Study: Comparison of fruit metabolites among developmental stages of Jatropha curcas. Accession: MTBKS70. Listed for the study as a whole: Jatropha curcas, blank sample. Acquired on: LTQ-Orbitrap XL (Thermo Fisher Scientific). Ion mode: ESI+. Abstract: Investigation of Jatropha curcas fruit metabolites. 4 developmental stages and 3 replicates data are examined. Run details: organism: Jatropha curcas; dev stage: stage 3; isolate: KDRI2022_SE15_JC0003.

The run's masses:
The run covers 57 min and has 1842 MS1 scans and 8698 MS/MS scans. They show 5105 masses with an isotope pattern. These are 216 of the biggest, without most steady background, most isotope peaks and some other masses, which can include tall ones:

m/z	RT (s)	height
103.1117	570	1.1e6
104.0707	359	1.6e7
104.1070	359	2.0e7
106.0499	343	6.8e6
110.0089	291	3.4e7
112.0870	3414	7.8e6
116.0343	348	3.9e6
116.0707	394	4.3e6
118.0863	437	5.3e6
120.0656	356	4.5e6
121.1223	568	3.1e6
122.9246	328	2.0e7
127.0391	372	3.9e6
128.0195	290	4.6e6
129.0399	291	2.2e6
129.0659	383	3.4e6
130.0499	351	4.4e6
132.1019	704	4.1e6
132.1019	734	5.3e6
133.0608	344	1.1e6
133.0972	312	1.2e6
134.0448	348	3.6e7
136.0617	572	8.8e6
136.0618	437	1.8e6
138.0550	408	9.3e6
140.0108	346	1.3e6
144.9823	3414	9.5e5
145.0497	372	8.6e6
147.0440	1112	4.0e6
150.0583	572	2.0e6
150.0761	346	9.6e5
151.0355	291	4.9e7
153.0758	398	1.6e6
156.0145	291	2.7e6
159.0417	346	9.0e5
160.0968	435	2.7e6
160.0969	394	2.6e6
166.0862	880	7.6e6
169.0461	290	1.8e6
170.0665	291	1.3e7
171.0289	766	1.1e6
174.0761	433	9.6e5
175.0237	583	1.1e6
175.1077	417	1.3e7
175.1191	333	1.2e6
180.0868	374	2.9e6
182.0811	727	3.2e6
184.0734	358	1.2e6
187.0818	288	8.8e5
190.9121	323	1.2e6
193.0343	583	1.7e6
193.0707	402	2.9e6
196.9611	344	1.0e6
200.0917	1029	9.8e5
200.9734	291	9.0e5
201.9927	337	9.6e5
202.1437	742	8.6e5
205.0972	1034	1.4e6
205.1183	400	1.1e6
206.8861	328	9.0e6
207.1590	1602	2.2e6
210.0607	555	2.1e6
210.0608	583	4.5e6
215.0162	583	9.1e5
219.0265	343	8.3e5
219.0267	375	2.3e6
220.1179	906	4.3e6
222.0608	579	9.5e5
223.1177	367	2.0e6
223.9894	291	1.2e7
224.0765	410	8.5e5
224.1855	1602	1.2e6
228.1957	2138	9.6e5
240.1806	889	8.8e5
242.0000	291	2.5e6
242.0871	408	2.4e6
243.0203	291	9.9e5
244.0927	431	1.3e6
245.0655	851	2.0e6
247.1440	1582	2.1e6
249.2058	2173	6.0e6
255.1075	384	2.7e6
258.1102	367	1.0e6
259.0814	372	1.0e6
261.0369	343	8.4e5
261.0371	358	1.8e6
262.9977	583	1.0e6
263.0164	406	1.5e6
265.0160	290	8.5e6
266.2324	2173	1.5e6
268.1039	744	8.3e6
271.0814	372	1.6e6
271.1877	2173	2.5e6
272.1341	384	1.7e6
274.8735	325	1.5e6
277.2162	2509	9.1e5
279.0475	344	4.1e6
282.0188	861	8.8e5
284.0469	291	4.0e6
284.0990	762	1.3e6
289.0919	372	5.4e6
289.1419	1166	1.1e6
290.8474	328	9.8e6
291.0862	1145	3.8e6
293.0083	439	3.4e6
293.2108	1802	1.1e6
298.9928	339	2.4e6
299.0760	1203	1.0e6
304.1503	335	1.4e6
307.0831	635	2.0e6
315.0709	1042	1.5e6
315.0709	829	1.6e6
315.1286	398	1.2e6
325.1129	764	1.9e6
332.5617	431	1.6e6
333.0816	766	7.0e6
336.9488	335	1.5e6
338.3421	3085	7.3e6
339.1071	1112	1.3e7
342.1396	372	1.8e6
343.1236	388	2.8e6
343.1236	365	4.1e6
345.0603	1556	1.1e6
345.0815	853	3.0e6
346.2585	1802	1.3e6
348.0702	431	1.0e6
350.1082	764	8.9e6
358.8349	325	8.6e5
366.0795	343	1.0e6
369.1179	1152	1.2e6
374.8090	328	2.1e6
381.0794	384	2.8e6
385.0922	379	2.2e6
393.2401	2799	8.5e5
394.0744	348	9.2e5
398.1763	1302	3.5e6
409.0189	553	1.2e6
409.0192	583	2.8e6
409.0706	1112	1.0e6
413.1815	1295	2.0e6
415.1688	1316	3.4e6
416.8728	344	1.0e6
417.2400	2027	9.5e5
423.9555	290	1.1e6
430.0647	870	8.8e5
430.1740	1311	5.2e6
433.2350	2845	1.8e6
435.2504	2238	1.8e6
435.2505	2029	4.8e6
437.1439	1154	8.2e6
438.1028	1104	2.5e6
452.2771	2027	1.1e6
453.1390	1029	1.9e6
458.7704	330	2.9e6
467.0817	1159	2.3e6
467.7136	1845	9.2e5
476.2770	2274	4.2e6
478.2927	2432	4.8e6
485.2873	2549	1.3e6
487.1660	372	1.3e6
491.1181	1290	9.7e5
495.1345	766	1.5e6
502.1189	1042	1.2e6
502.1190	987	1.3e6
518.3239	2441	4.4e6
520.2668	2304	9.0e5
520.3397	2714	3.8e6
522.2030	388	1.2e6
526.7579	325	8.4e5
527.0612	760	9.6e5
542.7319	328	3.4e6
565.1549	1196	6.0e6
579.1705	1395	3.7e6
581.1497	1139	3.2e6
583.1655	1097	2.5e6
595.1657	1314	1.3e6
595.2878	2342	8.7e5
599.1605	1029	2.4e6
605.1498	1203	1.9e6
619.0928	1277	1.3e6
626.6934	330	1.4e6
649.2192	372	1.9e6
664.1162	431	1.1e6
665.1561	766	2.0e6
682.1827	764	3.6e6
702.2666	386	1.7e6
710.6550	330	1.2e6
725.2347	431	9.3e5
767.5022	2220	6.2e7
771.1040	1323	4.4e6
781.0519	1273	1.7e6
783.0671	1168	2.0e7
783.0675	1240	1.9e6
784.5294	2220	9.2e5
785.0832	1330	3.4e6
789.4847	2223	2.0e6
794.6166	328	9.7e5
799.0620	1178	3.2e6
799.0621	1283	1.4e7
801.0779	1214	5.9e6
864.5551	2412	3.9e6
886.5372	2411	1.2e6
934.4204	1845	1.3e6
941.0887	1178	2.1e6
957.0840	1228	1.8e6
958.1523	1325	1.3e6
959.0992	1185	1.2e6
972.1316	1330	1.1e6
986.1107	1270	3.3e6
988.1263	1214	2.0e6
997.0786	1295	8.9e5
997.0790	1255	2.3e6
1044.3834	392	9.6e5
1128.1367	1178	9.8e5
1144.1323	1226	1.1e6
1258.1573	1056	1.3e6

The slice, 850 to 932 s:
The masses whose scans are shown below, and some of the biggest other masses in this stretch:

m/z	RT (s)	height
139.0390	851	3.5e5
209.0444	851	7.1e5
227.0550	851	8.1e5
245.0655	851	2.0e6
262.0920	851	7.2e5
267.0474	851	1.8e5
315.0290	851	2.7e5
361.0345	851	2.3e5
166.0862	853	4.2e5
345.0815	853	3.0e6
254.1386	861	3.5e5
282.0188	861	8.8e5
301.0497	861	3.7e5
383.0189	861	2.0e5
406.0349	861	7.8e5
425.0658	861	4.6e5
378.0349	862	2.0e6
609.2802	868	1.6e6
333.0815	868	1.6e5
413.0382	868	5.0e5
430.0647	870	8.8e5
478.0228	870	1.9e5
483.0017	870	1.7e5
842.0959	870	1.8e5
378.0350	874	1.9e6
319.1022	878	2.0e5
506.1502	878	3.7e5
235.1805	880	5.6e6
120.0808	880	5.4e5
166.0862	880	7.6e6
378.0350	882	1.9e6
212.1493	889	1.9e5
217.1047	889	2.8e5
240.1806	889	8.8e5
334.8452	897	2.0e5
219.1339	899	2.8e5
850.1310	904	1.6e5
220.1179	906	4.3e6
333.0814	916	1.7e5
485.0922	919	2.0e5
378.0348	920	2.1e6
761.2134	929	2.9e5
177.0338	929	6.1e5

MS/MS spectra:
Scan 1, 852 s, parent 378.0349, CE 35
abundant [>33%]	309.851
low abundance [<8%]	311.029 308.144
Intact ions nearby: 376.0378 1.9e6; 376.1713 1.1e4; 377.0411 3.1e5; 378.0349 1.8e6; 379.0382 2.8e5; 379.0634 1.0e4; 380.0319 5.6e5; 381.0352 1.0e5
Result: Likely inorganic or metal-containing ion. This scan alone may not settle the call.

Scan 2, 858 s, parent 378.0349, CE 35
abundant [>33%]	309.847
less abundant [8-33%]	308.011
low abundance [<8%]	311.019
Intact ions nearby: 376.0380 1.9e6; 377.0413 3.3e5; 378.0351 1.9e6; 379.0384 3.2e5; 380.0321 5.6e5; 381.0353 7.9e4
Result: Likely inorganic or metal-containing ion. This scan alone may not settle the call.

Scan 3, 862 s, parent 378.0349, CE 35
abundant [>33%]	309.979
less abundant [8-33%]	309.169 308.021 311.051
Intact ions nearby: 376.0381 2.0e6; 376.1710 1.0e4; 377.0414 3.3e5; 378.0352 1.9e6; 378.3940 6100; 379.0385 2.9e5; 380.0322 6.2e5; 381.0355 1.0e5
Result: Likely inorganic or metal-containing ion. This scan alone may not settle the call.

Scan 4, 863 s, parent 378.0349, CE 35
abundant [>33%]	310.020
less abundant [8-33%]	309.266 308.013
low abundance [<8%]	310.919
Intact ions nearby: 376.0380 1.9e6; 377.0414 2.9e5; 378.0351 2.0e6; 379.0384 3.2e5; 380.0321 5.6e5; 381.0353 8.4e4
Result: Likely inorganic or metal-containing ion. This scan alone may not settle the call.

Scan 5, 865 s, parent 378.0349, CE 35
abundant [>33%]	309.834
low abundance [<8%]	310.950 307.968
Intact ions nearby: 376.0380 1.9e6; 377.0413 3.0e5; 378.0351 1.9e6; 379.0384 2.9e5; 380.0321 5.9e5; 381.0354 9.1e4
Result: Likely inorganic or metal-containing ion. This scan alone may not settle the call.

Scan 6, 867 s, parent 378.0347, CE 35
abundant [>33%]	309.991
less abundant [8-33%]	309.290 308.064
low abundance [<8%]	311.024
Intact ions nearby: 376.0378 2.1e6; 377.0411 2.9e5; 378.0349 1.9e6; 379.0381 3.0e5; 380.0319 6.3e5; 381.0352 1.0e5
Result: Likely inorganic or metal-containing ion. This scan alone may not settle the call.

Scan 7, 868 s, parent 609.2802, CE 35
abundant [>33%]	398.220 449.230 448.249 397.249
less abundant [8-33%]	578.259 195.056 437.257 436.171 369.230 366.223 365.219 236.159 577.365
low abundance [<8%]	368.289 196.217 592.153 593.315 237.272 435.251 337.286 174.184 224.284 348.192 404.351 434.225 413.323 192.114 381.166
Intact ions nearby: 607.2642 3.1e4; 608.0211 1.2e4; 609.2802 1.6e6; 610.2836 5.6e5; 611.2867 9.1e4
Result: [M+H]+ of C33H40N2O9; best candidate, uncertain: Reserpine, COC(=O)C1C2CC3c4[nH]c5cc(OC)ccc5c4CCN3CC2CC(OC(=O)c2cc(OC)c(OC)c(OC)c2)C1OC. This scan alone may not settle the call.
Fragment ions: 195.056 C12H7N2O+ | 366.223 C27H28N+ | 448.249 C28H34NO4+ (loss of C5H7NO5)
Ranked candidates for C33H40N2O9 [M+H]+: 0.52 Reserpine, COC(=O)C1C2CC3c4[nH]c5cc(OC)ccc5c4CCN3CC2CC(OC(=O)c2cc(OC)c(OC)c(OC)c2)C1OC | 0.13 Methoserpidine, COC(=O)C1C2CC3c4[nH]c5ccc(OC)cc5c4CCN3CC2CC(OC(=O)c2cc(OC)c(OC)c(OC)c2)C1OC | 0.35 none of these

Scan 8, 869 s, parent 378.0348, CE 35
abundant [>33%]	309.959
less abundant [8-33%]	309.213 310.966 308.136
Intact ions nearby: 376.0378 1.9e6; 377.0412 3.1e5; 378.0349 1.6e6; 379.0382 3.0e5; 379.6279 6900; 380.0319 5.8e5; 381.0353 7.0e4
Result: Likely inorganic or metal-containing ion. This scan alone may not settle the call.

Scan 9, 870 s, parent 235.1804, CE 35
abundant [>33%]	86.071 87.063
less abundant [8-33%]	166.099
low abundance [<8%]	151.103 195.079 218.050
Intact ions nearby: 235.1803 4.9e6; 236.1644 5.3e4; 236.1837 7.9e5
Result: Tentative composition C14H23N2O+. Some main peaks are unassigned, so the spectrum may be mixed.

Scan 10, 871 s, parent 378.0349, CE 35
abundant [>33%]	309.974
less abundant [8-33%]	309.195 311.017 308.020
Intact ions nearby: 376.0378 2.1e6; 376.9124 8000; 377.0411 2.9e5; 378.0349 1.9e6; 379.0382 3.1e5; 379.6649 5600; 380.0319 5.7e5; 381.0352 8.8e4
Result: Likely inorganic or metal-containing ion.

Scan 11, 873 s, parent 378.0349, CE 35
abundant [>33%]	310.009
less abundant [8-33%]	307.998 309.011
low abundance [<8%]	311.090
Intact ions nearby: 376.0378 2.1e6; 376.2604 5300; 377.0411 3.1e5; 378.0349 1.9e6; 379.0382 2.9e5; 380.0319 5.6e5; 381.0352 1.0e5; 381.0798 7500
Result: Likely inorganic or metal-containing ion. This scan alone may not settle the call.

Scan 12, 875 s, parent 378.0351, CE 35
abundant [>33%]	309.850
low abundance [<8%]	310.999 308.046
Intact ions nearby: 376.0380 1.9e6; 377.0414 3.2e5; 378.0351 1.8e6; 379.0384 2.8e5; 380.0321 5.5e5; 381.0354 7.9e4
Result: Likely inorganic or metal-containing ion.

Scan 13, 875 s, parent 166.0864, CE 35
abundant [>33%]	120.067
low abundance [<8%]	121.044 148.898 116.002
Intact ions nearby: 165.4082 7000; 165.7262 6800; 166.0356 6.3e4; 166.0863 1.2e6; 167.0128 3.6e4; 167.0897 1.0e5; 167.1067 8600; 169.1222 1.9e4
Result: The ion is C9H12NO2+. This scan alone may not settle the call. Some main peaks are unassigned, so the spectrum may be mixed.

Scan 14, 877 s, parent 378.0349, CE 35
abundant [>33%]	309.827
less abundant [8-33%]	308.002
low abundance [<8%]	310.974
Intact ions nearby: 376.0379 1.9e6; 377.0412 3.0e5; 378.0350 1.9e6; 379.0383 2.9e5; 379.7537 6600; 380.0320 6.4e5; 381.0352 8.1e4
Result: Likely inorganic or metal-containing ion. This scan alone may not settle the call.

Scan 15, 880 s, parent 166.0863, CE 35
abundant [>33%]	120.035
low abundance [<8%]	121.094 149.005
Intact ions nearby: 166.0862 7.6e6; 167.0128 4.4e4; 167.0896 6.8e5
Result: Tentative composition C9H12NO2+. This scan alone may not settle the call. Some main peaks are unassigned, so the spectrum may be mixed.

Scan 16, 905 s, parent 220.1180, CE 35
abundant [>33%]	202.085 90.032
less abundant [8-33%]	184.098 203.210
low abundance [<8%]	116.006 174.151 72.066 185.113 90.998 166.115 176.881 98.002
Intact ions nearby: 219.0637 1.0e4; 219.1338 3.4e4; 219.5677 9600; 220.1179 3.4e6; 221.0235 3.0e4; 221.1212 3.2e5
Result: The ion is C9H18NO5+. This scan alone may not settle the call.
Fragment ions: 184.098 C9H14NO3+ (loss of 2 H2O)
Ranked candidates for C9H17NO5 [M+H]+: 0.36 pantothenic acid, CC(C)(CO)C(O)C(=O)NCCC(=O)O | 0.07 Hyacinthacine c4, CC1C(O)C(O)C2C(O)C(O)C(CO)N12 | 0.57 none of these

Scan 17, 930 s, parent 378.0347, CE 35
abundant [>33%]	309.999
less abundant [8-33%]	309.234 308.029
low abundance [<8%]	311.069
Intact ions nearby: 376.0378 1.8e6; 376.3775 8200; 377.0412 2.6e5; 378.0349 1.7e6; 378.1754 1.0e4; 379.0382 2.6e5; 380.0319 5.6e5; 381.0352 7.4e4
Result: Likely inorganic or metal-containing ion. This scan alone may not settle the call.

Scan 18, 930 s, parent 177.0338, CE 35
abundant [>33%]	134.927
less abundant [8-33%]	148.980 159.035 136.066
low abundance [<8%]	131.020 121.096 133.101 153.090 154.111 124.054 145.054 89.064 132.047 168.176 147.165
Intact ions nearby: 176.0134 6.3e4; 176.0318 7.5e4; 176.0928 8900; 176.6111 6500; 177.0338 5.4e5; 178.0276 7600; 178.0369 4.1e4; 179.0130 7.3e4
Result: Likely inorganic or metal-containing ion. This scan alone may not settle the call.

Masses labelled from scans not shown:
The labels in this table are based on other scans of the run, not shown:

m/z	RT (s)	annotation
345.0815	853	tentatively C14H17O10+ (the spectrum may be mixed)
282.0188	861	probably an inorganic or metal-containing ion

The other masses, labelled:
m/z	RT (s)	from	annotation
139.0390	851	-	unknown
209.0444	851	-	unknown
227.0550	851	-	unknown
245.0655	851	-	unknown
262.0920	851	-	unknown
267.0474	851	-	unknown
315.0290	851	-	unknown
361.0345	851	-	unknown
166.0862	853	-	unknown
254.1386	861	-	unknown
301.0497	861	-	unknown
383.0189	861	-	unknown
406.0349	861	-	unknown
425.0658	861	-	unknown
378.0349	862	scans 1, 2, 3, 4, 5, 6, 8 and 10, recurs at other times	probably an inorganic or metal-containing ion (perhaps background, or a peak's tail)
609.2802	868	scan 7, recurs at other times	tentatively Reserpine, C33H40N2O9 [M+H]+, often an added standard (perhaps background, or a peak's tail)
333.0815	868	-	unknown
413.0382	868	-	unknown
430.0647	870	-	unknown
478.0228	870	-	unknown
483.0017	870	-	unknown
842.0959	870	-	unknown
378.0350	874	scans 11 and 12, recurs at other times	probably an inorganic or metal-containing ion (perhaps background, or a peak's tail)
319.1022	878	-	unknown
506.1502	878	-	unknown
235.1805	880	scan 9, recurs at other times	tentatively C14H23N2O+ (the spectrum may be mixed) (perhaps background, or a peak's tail)
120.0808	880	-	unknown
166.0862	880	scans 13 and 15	probably C9H12NO2+ (the spectrum may be mixed)
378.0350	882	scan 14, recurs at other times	probably an inorganic or metal-containing ion (perhaps background, or a peak's tail)
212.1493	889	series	likely a PEG-type polymer or detergent, in a series 44.026 Da apart in neutral mass
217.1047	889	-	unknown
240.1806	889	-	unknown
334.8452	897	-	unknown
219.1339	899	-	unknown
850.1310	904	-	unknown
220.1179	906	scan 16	probably C9H18NO5+
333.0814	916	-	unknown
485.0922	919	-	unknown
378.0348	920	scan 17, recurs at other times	probably an inorganic or metal-containing ion (perhaps background, or a peak's tail)
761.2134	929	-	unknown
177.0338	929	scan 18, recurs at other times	probably an inorganic or metal-containing ion (perhaps background, or a peak's tail)